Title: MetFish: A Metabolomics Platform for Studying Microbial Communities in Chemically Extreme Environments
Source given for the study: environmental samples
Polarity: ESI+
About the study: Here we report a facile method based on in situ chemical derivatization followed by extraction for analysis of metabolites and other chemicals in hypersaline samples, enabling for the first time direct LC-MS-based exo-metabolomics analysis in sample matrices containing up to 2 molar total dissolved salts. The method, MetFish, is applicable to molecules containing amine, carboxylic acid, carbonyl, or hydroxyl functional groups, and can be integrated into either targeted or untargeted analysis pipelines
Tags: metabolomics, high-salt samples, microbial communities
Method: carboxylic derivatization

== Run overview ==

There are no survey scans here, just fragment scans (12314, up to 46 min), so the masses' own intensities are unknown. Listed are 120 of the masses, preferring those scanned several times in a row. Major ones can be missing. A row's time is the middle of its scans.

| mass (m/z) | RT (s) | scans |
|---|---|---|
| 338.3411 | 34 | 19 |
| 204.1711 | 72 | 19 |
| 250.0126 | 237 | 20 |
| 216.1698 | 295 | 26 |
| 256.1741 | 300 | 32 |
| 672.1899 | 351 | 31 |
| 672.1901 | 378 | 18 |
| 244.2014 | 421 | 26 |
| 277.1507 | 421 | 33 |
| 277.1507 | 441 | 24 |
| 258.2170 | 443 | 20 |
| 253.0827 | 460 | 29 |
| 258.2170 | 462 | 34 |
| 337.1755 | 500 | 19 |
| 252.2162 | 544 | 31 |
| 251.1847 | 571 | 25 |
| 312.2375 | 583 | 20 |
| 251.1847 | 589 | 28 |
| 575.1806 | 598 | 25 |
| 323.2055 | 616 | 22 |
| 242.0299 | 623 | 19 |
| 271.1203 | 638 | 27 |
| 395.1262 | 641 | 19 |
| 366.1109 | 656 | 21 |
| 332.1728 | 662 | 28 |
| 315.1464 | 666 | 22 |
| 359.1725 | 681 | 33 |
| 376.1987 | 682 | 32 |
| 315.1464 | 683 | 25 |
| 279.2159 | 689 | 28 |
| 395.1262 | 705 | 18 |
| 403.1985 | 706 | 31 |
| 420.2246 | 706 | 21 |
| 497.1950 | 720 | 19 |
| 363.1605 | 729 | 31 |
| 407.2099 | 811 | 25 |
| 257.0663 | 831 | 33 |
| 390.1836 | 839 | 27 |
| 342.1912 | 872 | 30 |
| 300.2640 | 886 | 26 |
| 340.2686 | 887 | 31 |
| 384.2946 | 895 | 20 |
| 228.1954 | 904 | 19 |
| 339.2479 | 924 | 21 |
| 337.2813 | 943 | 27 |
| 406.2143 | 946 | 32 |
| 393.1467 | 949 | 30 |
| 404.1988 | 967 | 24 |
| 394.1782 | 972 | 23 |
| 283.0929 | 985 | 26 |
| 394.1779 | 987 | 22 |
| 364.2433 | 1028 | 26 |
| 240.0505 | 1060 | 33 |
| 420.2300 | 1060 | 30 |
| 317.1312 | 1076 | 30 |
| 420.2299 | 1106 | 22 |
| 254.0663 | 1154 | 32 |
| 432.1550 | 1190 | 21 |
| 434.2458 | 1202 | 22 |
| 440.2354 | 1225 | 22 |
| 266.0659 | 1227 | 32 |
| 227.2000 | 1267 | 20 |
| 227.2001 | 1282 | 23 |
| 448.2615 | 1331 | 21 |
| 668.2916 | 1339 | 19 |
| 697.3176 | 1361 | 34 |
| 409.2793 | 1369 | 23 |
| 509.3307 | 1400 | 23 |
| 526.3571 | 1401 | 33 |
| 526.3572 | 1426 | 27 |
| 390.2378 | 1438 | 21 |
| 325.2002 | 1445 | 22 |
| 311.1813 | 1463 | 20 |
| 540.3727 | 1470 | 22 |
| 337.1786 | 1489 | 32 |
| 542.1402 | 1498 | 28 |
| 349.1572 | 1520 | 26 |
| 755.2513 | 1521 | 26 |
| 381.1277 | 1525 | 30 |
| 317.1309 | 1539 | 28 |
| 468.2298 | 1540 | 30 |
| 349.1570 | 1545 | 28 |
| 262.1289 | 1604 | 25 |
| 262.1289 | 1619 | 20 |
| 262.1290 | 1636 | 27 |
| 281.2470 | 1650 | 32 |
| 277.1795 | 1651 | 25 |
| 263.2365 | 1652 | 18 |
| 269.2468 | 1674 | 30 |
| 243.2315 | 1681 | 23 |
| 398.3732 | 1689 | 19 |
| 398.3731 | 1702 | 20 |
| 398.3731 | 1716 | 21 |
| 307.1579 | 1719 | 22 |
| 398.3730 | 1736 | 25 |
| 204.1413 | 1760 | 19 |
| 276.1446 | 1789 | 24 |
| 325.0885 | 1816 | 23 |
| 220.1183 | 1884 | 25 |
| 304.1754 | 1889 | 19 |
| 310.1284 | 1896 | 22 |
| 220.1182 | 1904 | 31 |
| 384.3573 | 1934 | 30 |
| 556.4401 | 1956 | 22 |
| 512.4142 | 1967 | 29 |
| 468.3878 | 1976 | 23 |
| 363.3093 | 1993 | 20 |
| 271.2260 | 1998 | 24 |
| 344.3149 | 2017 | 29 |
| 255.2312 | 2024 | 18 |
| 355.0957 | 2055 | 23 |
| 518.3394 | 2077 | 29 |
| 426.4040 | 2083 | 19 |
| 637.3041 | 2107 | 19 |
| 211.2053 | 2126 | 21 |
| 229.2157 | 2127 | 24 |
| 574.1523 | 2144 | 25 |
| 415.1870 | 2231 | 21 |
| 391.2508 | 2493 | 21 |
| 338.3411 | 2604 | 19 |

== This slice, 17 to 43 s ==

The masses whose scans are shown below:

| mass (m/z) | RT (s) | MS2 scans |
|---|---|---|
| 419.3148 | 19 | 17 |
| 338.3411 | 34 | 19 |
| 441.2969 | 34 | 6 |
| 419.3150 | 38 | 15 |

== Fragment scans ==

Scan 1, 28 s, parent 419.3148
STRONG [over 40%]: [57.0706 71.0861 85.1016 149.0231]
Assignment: C26H43O4+; most likely C26H42O4 as [M+H]+. No structure assigned. Confidence 0.98. Likely class: Benzene and substituted derivatives.
Annotated peaks:
  149.0231 = C8H5O3+
  85.1016 = C6H13+
  71.0861 = C5H11+
  57.0706 = C4H9+

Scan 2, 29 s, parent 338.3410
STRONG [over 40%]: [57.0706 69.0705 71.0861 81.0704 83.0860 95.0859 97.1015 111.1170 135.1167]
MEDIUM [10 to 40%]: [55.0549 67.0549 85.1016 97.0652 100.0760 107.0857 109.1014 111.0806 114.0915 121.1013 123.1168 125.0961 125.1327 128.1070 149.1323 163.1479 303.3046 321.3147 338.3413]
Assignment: C22H44NO+; most likely C22H43NO as [M+H]+. No structure assigned. Confidence 0.95. Likely class: Fatty Acyls.
Annotated peaks:
  338.3413 = C22H44NO+ precursor
  321.3147 = C22H41O+
  303.3046 = C22H39+
  163.1479 = C12H19+
  149.1323 = C11H17+
  135.1167 = C10H15+
  128.1070 = C7H14NO+
  125.1327 = C9H17+
  125.0961 = C8H13O+
  123.1168 = C9H15+
  121.1013 = C9H13+
  114.0915 = C6H12NO+
  111.1170 = C8H15+
  111.0806 = C7H11O+
  109.1014 = C8H13+
  107.0857 = C8H11+
  100.0760 = C5H10NO+
  97.1015 = C7H13+
  97.0652 = C6H9O+
  95.0859 = C7H11+
  85.1016 = C6H13+
  83.0860 = C6H11+
  81.0704 = C6H9+
  71.0861 = C5H11+
  69.0705 = C5H9+
  67.0549 = C5H7+
  57.0706 = C4H9+
  55.0549 = C4H7+

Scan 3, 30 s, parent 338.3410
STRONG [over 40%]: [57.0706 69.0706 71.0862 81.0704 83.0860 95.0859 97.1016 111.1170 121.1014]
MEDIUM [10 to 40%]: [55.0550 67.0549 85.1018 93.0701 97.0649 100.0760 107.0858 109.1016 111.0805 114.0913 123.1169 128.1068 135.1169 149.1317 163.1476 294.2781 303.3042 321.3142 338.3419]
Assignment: C22H44NO+; most likely C22H43NO as [M+H]+. No structure assigned. Confidence 0.94. Likely class: Fatty Acyls.
Annotated peaks:
  338.3419 = C22H44NO+ precursor
  303.3042 = C22H39+
  163.1476 = C12H19+
  135.1169 = C10H15+
  128.1068 = C7H14NO+
  123.1169 = C9H15+
  121.1014 = C9H13+
  114.0913 = C6H12NO+
  111.1170 = C8H15+
  111.0805 = C7H11O+
  109.1016 = C8H13+
  107.0858 = C8H11+
  100.0760 = C5H10NO+
  97.1016 = C7H13+
  97.0649 = C6H9O+
  95.0859 = C7H11+
  93.0701 = C7H9+
  85.1018 = C6H13+
  83.0860 = C6H11+
  81.0704 = C6H9+
  71.0862 = C5H11+
  69.0706 = C5H9+
  67.0549 = C5H7+
  57.0706 = C4H9+
  55.0550 = C4H7+

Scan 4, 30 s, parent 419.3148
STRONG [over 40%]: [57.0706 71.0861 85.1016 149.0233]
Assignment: C26H43O4+; most likely C26H42O4 as [M+H]+. No structure assigned. Confidence 0.98. Likely class: Benzene and substituted derivatives.
Annotated peaks:
  149.0233 = C8H5O3+
  85.1016 = C6H13+
  71.0861 = C5H11+
  57.0706 = C4H9+

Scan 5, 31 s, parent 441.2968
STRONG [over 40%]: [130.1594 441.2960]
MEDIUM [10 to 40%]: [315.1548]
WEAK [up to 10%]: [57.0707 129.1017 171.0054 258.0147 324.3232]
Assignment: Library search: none. Formula: undetermined. By mass alone: 130.1594 C8H20N+, 57.0707 C4H9+.

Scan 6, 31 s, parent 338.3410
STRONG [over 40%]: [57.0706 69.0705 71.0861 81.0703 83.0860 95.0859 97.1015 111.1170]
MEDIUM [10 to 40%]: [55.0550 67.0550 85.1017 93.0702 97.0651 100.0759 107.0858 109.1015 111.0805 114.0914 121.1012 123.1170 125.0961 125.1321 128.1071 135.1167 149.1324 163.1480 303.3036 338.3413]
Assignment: C22H44NO+; most likely C22H43NO as [M+H]+. No structure assigned. Confidence 0.94. Likely class: Fatty Acyls.
Annotated peaks:
  338.3413 = C22H44NO+ precursor
  163.1480 = C12H19+
  149.1324 = C11H17+
  135.1167 = C10H15+
  128.1071 = C7H14NO+
  125.1321 = C9H17+
  125.0961 = C8H13O+
  123.1170 = C9H15+
  121.1012 = C9H13+
  114.0914 = C6H12NO+
  111.1170 = C8H15+
  111.0805 = C7H11O+
  109.1015 = C8H13+
  107.0858 = C8H11+
  100.0759 = C5H10NO+
  97.1015 = C7H13+
  97.0651 = C6H9O+
  95.0859 = C7H11+
  93.0702 = C7H9+
  85.1017 = C6H13+
  83.0860 = C6H11+
  81.0703 = C6H9+
  71.0861 = C5H11+
  69.0705 = C5H9+
  67.0550 = C5H7+
  57.0706 = C4H9+
  55.0550 = C4H7+

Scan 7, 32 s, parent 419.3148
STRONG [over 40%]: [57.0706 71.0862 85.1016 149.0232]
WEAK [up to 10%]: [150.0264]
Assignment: C26H43O4+; most likely C26H42O4 as [M+H]+. No structure assigned. Confidence 0.99. Likely class: Benzene and substituted derivatives.
Annotated peaks:
  149.0232 = C8H5O3+
  85.1016 = C6H13+
  71.0862 = C5H11+
  57.0706 = C4H9+

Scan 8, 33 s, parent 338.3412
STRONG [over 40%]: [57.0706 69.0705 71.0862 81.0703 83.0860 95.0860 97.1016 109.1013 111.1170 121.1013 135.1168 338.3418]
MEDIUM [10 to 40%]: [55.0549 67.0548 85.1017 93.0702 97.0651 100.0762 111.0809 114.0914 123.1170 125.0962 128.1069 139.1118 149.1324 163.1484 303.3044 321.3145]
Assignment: C22H44NO+; most likely C22H43NO as [M+H]+. No structure assigned. Confidence 0.94. Likely class: Fatty Acyls.
Annotated peaks:
  338.3418 = C22H44NO+ precursor
  321.3145 = C22H41O+
  303.3044 = C22H39+
  163.1484 = C12H19+
  149.1324 = C11H17+
  139.1118 = C9H15O+
  135.1168 = C10H15+
  128.1069 = C7H14NO+
  125.0962 = C8H13O+
  123.1170 = C9H15+
  121.1013 = C9H13+
  114.0914 = C6H12NO+
  111.1170 = C8H15+
  111.0809 = C7H11O+
  109.1013 = C8H13+
  100.0762 = C5H10NO+
  97.1016 = C7H13+
  97.0651 = C6H9O+
  95.0860 = C7H11+
  93.0702 = C7H9+
  85.1017 = C6H13+
  83.0860 = C6H11+
  81.0703 = C6H9+
  71.0862 = C5H11+
  69.0705 = C5H9+
  67.0548 = C5H7+
  57.0706 = C4H9+
  55.0549 = C4H7+

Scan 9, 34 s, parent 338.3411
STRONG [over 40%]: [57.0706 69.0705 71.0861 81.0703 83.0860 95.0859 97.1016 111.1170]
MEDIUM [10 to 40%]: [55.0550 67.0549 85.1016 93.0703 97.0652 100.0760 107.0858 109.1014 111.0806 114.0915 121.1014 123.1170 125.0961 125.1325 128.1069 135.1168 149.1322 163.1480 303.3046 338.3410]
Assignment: C22H44NO+; most likely C22H43NO as [M+H]+. No structure assigned. Confidence 0.94. Likely class: Fatty Acyls.
Annotated peaks:
  338.3410 = C22H44NO+ precursor
  303.3046 = C22H39+
  163.1480 = C12H19+
  149.1322 = C11H17+
  135.1168 = C10H15+
  128.1069 = C7H14NO+
  125.1325 = C9H17+
  125.0961 = C8H13O+
  123.1170 = C9H15+
  121.1014 = C9H13+
  114.0915 = C6H12NO+
  111.1170 = C8H15+
  111.0806 = C7H11O+
  109.1014 = C8H13+
  107.0858 = C8H11+
  100.0760 = C5H10NO+
  97.1016 = C7H13+
  97.0652 = C6H9O+
  95.0859 = C7H11+
  93.0703 = C7H9+
  85.1016 = C6H13+
  83.0860 = C6H11+
  81.0703 = C6H9+
  71.0861 = C5H11+
  69.0705 = C5H9+
  67.0549 = C5H7+
  57.0706 = C4H9+
  55.0550 = C4H7+

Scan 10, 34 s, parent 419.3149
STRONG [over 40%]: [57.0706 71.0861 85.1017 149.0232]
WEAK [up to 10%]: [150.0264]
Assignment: C26H43O4+; most likely C26H42O4 as [M+H]+. No structure assigned. Confidence 0.99. Likely class: Benzene and substituted derivatives.
Annotated peaks:
  149.0232 = C8H5O3+
  85.1017 = C6H13+
  71.0861 = C5H11+
  57.0706 = C4H9+

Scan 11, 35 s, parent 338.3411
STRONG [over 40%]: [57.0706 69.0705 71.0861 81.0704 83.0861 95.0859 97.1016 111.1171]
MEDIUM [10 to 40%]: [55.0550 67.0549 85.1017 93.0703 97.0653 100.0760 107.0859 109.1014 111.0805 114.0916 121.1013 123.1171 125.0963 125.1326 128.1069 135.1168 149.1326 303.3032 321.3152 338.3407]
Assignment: C22H44NO+; most likely C22H43NO as [M+H]+. No structure assigned. Confidence 0.94. Likely class: Fatty Acyls.
Annotated peaks:
  338.3407 = C22H44NO+ precursor
  321.3152 = C22H41O+
  149.1326 = C11H17+
  135.1168 = C10H15+
  128.1069 = C7H14NO+
  125.1326 = C9H17+
  125.0963 = C8H13O+
  123.1171 = C9H15+
  121.1013 = C9H13+
  114.0916 = C6H12NO+
  111.1171 = C8H15+
  111.0805 = C7H11O+
  109.1014 = C8H13+
  107.0859 = C8H11+
  100.0760 = C5H10NO+
  97.1016 = C7H13+
  97.0653 = C6H9O+
  95.0859 = C7H11+
  93.0703 = C7H9+
  85.1017 = C6H13+
  83.0861 = C6H11+
  81.0704 = C6H9+
  71.0861 = C5H11+
  69.0705 = C5H9+
  67.0549 = C5H7+
  57.0706 = C4H9+
  55.0550 = C4H7+

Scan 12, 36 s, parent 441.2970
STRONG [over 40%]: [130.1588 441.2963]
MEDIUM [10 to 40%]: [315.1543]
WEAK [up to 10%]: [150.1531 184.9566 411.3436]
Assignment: Best ion formula, uncertain: C26H42NaO4+.

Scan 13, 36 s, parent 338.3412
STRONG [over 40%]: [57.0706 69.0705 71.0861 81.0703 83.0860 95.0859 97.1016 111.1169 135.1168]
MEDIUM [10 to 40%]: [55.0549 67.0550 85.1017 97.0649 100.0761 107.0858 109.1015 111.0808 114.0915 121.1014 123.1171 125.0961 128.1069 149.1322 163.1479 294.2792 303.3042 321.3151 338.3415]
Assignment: C22H44NO+; most likely C22H43NO as [M+H]+. No structure assigned. Confidence 0.94. Likely class: Fatty Acyls.
Annotated peaks:
  338.3415 = C22H44NO+ precursor
  321.3151 = C22H41O+
  303.3042 = C22H39+
  294.2792 = C19H36NO+
  163.1479 = C12H19+
  149.1322 = C11H17+
  135.1168 = C10H15+
  128.1069 = C7H14NO+
  125.0961 = C8H13O+
  123.1171 = C9H15+
  121.1014 = C9H13+
  114.0915 = C6H12NO+
  111.1169 = C8H15+
  111.0808 = C7H11O+
  109.1015 = C8H13+
  107.0858 = C8H11+
  100.0761 = C5H10NO+
  97.1016 = C7H13+
  97.0649 = C6H9O+
  95.0859 = C7H11+
  85.1017 = C6H13+
  83.0860 = C6H11+
  81.0703 = C6H9+
  71.0861 = C5H11+
  69.0705 = C5H9+
  67.0550 = C5H7+
  57.0706 = C4H9+
  55.0549 = C4H7+

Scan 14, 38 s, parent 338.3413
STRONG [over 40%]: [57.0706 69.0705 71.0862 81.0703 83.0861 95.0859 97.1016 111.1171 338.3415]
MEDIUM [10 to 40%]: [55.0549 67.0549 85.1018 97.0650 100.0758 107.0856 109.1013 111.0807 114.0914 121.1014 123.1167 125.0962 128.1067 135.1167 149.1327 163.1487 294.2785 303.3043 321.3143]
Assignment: C22H44NO+; most likely C22H43NO as [M+H]+. No structure assigned. Confidence 0.94. Likely class: Fatty Acyls.
Annotated peaks:
  338.3415 = C22H44NO+ precursor
  303.3043 = C22H39+
  294.2785 = C19H36NO+
  163.1487 = C12H19+
  149.1327 = C11H17+
  135.1167 = C10H15+
  128.1067 = C7H14NO+
  125.0962 = C8H13O+
  123.1167 = C9H15+
  121.1014 = C9H13+
  114.0914 = C6H12NO+
  111.1171 = C8H15+
  111.0807 = C7H11O+
  109.1013 = C8H13+
  107.0856 = C8H11+
  100.0758 = C5H10NO+
  97.1016 = C7H13+
  97.0650 = C6H9O+
  95.0859 = C7H11+
  85.1018 = C6H13+
  83.0861 = C6H11+
  81.0703 = C6H9+
  71.0862 = C5H11+
  69.0705 = C5H9+
  67.0549 = C5H7+
  57.0706 = C4H9+
  55.0549 = C4H7+

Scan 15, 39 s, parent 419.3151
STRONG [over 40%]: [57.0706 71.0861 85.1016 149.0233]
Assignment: C26H43O4+; most likely C26H42O4 as [M+H]+. No structure assigned. Confidence 0.99. Likely class: Benzene and substituted derivatives.
Annotated peaks:
  149.0233 = C8H5O3+
  85.1016 = C6H13+
  71.0861 = C5H11+
  57.0706 = C4H9+

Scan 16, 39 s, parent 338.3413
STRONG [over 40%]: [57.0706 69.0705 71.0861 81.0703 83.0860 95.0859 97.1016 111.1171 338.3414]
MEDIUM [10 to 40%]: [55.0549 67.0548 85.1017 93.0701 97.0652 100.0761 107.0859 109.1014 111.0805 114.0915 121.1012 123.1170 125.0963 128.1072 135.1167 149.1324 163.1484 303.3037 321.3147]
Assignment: C22H44NO+; most likely C22H43NO as [M+H]+. No structure assigned. Confidence 0.94. Likely class: Fatty Acyls.
Annotated peaks:
  338.3414 = C22H44NO+ precursor
  321.3147 = C22H41O+
  163.1484 = C12H19+
  149.1324 = C11H17+
  135.1167 = C10H15+
  128.1072 = C7H14NO+
  125.0963 = C8H13O+
  123.1170 = C9H15+
  121.1012 = C9H13+
  114.0915 = C6H12NO+
  111.1171 = C8H15+
  111.0805 = C7H11O+
  109.1014 = C8H13+
  107.0859 = C8H11+
  100.0761 = C5H10NO+
  97.1016 = C7H13+
  97.0652 = C6H9O+
  95.0859 = C7H11+
  93.0701 = C7H9+
  85.1017 = C6H13+
  83.0860 = C6H11+
  81.0703 = C6H9+
  71.0861 = C5H11+
  69.0705 = C5H9+
  67.0548 = C5H7+
  57.0706 = C4H9+
  55.0549 = C4H7+

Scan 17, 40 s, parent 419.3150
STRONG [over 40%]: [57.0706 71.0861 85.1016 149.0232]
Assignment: C26H43O4+; most likely C26H42O4 as [M+H]+. No structure assigned. Confidence 0.99. Likely class: Benzene and substituted derivatives.
Annotated peaks:
  149.0232 = C8H5O3+
  85.1016 = C6H13+
  71.0861 = C5H11+
  57.0706 = C4H9+

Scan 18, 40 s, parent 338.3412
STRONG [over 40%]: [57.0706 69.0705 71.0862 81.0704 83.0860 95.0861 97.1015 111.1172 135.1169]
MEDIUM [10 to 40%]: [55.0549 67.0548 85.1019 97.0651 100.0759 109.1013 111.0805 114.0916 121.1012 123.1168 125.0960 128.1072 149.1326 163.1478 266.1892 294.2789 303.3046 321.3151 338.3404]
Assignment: C22H44NO+; most likely C22H43NO as [M+H]+. No structure assigned. Confidence 0.93. Likely class: Fatty Acyls.
Annotated peaks:
  338.3404 = C22H44NO+ precursor
  321.3151 = C22H41O+
  303.3046 = C22H39+
  294.2789 = C19H36NO+
  163.1478 = C12H19+
  149.1326 = C11H17+
  135.1169 = C10H15+
  128.1072 = C7H14NO+
  125.0960 = C8H13O+
  123.1168 = C9H15+
  121.1012 = C9H13+
  114.0916 = C6H12NO+
  111.1172 = C8H15+
  111.0805 = C7H11O+
  109.1013 = C8H13+
  100.0759 = C5H10NO+
  97.1015 = C7H13+
  97.0651 = C6H9O+
  95.0861 = C7H11+
  85.1019 = C6H13+
  83.0860 = C6H11+
  81.0704 = C6H9+
  71.0862 = C5H11+
  69.0705 = C5H9+
  67.0548 = C5H7+
  57.0706 = C4H9+
  55.0549 = C4H7+

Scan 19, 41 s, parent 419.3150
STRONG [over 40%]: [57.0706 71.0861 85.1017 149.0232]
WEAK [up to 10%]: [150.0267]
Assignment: C26H43O4+; most likely C26H42O4 as [M+H]+. No structure assigned. Confidence 0.99. Likely class: Benzene and substituted derivatives.
Annotated peaks:
  149.0232 = C8H5O3+
  85.1017 = C6H13+
  71.0861 = C5H11+
  57.0706 = C4H9+

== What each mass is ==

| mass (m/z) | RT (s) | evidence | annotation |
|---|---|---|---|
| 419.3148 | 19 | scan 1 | probably C26H42O4 [M+H]+ |
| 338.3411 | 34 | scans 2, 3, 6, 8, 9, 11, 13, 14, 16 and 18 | probably C22H43NO [M+H]+ |
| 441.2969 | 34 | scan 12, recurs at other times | tentatively C26H42NaO4+ (perhaps background, or a peak's tail) |
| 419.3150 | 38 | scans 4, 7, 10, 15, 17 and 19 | probably C26H42O4 [M+H]+ |